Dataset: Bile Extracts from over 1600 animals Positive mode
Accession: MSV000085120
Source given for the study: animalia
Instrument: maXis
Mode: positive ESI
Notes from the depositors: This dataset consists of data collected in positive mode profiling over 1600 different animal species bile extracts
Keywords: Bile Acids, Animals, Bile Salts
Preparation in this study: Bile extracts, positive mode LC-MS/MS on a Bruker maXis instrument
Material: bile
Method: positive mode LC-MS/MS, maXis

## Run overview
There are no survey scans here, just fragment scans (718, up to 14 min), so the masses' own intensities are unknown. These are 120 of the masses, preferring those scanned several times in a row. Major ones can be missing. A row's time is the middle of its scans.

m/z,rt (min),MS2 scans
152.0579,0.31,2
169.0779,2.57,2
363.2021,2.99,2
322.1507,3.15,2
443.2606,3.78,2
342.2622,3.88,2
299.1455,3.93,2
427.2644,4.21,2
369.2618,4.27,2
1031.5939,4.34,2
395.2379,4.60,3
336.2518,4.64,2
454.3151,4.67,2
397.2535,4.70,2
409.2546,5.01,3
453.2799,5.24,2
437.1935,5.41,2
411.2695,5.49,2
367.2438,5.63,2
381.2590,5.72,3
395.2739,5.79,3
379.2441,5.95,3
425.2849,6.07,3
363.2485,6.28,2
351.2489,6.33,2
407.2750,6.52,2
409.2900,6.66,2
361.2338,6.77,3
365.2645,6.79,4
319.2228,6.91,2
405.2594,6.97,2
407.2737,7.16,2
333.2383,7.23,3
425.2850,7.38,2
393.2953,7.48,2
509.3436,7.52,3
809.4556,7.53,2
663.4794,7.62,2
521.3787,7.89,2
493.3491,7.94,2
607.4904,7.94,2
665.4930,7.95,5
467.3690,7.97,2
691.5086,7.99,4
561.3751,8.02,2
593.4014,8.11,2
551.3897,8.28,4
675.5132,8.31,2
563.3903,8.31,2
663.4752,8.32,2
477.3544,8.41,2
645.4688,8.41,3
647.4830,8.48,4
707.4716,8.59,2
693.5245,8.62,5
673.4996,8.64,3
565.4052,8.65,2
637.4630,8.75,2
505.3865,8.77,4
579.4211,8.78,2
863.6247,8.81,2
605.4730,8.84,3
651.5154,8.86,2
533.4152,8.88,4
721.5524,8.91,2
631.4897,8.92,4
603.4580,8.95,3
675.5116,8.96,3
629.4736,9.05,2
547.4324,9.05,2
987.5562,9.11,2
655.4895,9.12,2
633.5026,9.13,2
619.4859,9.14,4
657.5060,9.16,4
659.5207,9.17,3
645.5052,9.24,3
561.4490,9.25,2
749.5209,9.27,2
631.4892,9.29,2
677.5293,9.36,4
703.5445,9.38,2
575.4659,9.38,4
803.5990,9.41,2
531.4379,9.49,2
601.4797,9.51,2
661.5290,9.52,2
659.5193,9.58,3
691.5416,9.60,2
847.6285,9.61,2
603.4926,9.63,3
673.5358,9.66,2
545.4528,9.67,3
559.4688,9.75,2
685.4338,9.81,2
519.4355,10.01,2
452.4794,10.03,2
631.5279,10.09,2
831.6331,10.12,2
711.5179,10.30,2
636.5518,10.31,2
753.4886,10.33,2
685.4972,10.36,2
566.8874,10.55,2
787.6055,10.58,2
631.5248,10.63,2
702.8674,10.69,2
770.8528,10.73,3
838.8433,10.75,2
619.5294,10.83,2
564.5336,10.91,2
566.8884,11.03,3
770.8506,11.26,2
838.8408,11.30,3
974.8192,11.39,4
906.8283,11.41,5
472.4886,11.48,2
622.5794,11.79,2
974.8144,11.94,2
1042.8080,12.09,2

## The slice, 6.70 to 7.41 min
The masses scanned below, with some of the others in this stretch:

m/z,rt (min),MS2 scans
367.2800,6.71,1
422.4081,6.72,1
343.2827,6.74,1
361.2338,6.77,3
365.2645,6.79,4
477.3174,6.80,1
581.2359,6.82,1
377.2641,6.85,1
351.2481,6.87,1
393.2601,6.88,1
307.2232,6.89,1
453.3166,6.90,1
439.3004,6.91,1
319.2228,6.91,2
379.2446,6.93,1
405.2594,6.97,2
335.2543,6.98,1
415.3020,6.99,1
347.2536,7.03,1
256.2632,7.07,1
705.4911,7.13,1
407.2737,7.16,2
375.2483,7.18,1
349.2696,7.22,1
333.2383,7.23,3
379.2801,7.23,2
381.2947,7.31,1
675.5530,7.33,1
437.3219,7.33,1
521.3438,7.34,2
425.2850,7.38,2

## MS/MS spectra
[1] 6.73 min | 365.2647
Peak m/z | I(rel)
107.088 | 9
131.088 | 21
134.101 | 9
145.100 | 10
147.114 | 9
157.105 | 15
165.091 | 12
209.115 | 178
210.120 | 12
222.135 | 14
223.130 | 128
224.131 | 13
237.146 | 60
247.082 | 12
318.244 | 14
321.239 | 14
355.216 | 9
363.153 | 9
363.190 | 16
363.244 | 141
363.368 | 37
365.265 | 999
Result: Ion formula probably C20H38NaO4+. This ion alone may not settle the call. Confidence 0.86.
Peaks: 145.100 C11H13+ | 165.091 C10H13O2+ | 209.115 C10H18NaO3+ | 223.130 C11H20NaO3+ | 237.146 C12H22NaO3+ | 321.239 C18H34NaO3+ (loss of C2H4O) | 365.265 C20H38NaO4+ precursor

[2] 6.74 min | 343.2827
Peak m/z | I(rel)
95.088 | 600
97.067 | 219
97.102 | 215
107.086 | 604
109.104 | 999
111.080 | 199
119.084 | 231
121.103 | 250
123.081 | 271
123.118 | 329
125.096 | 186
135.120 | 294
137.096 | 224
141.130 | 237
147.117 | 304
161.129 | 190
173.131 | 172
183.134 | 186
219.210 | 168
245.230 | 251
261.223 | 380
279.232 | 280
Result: Ion formula probably C20H39O4+. Some main peaks are unassigned, so the spectrum may be mixed.

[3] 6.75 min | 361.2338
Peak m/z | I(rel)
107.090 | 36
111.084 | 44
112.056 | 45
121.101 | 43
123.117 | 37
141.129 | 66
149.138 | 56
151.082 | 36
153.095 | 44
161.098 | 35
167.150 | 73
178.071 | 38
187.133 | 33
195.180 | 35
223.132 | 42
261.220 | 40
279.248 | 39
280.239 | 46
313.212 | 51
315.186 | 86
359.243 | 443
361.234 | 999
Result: Ion formula probably C22H33O4+. A better scan would help confirm this.

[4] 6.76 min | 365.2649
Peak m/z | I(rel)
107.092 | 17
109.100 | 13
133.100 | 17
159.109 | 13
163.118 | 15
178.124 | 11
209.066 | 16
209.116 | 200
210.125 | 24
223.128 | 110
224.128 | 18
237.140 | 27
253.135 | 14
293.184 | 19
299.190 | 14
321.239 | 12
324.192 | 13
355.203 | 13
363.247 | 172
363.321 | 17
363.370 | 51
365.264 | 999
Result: Ion formula probably C20H38NaO4+. This ion alone may not settle the call.

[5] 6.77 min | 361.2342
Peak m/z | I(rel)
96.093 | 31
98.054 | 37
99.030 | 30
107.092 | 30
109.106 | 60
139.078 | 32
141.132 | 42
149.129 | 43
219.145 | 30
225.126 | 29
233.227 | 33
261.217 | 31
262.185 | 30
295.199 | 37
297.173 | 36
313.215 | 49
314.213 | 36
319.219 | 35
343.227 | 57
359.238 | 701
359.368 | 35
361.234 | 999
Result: Ion formula probably C22H33O4+. A better scan would help confirm this.

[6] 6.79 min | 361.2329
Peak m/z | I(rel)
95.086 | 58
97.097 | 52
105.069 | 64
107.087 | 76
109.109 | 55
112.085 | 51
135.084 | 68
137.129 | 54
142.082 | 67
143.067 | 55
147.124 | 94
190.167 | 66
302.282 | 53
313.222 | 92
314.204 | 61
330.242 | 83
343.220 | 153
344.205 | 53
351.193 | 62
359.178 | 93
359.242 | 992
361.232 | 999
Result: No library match. No confident formula. Fragments with one fitting formula: 147.124 C5H15N4O+, 107.087 C8H11+, 95.086 C7H11+.

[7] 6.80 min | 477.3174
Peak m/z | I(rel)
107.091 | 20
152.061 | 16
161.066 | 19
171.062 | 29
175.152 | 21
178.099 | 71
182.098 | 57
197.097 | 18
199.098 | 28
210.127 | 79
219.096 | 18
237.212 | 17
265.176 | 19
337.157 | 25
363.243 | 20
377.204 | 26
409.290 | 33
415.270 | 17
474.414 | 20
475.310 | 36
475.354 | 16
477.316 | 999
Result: Composition C26H46NaO6+; not identified further. A better scan would help confirm this.

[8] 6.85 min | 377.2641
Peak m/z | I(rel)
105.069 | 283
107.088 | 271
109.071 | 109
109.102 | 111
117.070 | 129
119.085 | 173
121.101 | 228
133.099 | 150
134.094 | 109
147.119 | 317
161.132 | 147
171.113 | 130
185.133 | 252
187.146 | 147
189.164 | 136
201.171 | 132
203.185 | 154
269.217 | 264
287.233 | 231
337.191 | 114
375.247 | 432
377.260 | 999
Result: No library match. No confident formula. Fragments with one fitting formula: 161.132 C12H17+, 117.070 C9H9+, 109.102 C8H13+.

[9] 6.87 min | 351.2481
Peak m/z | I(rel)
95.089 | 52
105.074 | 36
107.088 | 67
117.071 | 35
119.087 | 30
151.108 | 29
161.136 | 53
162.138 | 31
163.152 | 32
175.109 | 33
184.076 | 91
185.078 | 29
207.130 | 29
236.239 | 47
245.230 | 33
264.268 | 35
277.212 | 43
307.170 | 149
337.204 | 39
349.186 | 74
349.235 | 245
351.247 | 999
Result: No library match. No confident formula.

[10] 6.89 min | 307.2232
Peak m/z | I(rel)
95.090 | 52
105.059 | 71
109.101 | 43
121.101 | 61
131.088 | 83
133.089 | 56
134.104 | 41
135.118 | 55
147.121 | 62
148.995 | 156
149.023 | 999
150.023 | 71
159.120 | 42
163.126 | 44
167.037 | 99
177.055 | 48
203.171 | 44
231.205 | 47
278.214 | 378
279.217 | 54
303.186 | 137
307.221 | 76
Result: Ion formula probably C19H31O3+. A better scan would help confirm this.

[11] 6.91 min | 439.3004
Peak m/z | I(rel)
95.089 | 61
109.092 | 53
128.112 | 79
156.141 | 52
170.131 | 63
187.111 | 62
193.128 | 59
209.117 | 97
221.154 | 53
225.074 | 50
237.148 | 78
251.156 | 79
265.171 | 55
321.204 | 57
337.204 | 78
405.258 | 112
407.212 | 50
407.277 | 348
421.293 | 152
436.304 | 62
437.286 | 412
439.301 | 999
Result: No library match. Candidate ion formulas, none certain: C25H43O6+, score 0.54; C20H43N2O8+, score 0.31. Assuming C25H43O6+: fragment formulas: 421.293 C25H41O5+, 407.277 C24H39O5+, 337.204 C19H29O5+, 321.204 C19H29O4+, 237.148 C14H21O3+, 225.074 C11H13O5+, 221.154 C14H21O2+, 209.117 C12H17O3+, 187.111 C13H15O+. Mass differences fit H2O to 421.293, CH4O to 407.277.

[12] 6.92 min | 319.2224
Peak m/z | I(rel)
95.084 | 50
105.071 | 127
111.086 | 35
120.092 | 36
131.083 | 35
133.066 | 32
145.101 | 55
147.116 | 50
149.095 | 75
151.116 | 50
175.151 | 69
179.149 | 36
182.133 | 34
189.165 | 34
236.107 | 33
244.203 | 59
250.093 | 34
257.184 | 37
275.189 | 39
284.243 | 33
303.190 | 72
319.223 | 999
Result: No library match. Candidate ion formulas, none certain: C15H31N2O5+, score 0.10. Fragments with one fitting formula: 105.071 C8H9+.

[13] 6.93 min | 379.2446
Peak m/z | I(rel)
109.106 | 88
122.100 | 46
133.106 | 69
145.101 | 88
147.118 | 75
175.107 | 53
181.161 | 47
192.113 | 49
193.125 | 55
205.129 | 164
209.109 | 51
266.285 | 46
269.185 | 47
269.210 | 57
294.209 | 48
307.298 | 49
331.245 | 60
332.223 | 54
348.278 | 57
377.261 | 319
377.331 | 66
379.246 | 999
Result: Ion formula probably C20H36NaO5+.

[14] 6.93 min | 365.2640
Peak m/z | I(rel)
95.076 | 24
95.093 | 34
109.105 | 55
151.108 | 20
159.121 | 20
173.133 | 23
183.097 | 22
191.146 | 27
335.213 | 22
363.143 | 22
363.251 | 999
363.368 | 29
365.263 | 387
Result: Ion formula probably C22H37O4+. A better scan would help confirm this.

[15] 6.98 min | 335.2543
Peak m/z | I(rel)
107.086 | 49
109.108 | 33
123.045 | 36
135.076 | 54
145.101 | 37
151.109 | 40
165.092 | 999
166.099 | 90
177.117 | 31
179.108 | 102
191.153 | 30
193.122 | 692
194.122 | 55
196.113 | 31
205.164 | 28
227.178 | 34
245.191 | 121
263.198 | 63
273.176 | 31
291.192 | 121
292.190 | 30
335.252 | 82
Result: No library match. Candidate ion formulas, none certain: C21H35O3+, score 0.31.

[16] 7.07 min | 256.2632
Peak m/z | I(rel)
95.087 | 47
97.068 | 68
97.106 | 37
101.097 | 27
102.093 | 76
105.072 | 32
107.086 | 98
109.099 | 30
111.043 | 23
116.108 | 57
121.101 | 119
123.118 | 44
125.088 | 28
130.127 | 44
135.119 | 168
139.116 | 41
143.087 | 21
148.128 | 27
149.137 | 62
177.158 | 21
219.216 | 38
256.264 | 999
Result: Ion formula probably C16H34NO+.

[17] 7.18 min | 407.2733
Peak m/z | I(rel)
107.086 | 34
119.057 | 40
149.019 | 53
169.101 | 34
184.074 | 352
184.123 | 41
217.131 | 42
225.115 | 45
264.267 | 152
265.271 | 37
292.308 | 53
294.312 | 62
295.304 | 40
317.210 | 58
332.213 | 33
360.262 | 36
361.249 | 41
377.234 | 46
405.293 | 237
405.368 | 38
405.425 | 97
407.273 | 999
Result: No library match. No confident formula. Fragments with one fitting formula: 107.086 C8H11+.

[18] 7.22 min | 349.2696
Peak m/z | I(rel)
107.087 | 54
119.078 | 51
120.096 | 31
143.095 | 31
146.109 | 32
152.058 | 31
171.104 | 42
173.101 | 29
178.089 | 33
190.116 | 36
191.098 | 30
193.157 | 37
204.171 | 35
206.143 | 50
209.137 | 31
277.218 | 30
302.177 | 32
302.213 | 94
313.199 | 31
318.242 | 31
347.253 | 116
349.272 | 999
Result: Ion formula probably C22H37O3+. A better scan would help confirm this.

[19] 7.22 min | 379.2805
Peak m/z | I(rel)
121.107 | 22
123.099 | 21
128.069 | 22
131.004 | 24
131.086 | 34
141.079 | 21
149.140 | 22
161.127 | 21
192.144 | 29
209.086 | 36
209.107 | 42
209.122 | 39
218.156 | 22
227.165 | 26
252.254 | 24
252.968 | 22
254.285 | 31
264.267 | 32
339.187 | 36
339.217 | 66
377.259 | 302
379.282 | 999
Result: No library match. No confident formula. Fragments with one fitting formula: 149.140 C5H17N4O+, 131.086 C10H11+.

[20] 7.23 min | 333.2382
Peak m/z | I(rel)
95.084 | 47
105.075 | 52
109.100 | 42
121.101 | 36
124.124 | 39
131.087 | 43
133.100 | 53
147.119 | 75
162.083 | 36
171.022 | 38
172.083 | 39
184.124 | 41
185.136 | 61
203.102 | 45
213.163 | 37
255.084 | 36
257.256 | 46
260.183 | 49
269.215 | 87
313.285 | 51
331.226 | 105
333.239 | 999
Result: Ion formula probably C19H34NaO3+. This ion alone may not settle the call.

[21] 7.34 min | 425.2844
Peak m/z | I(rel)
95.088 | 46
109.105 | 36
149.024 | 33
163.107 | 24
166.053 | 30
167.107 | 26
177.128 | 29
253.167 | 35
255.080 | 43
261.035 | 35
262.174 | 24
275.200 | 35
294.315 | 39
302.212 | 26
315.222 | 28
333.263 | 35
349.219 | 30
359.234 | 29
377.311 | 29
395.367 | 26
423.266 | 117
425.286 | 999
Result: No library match. No confident formula.

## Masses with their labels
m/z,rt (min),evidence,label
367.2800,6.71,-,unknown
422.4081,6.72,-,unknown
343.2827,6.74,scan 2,tentatively C20H39O4+ (the spectrum may be mixed)
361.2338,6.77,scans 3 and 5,tentatively C22H33O4+
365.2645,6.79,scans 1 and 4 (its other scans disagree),tentatively C20H38NaO4+
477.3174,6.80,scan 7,probably C26H46NaO6+
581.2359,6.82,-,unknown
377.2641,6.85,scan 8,unknown
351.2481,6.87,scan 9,unknown
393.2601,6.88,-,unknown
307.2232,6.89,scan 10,tentatively C19H31O3+
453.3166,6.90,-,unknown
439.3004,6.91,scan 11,unknown
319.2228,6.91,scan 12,unknown
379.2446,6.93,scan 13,tentatively C20H36NaO5+
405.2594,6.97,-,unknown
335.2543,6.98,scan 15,unknown
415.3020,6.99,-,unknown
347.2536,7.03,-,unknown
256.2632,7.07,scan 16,tentatively C16H34NO+
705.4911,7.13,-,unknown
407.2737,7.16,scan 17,unknown
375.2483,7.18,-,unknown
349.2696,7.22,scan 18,tentatively C22H37O3+
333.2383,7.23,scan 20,tentatively C19H34NaO3+
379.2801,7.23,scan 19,unknown
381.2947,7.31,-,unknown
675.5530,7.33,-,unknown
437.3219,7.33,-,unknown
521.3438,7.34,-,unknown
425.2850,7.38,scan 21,unknown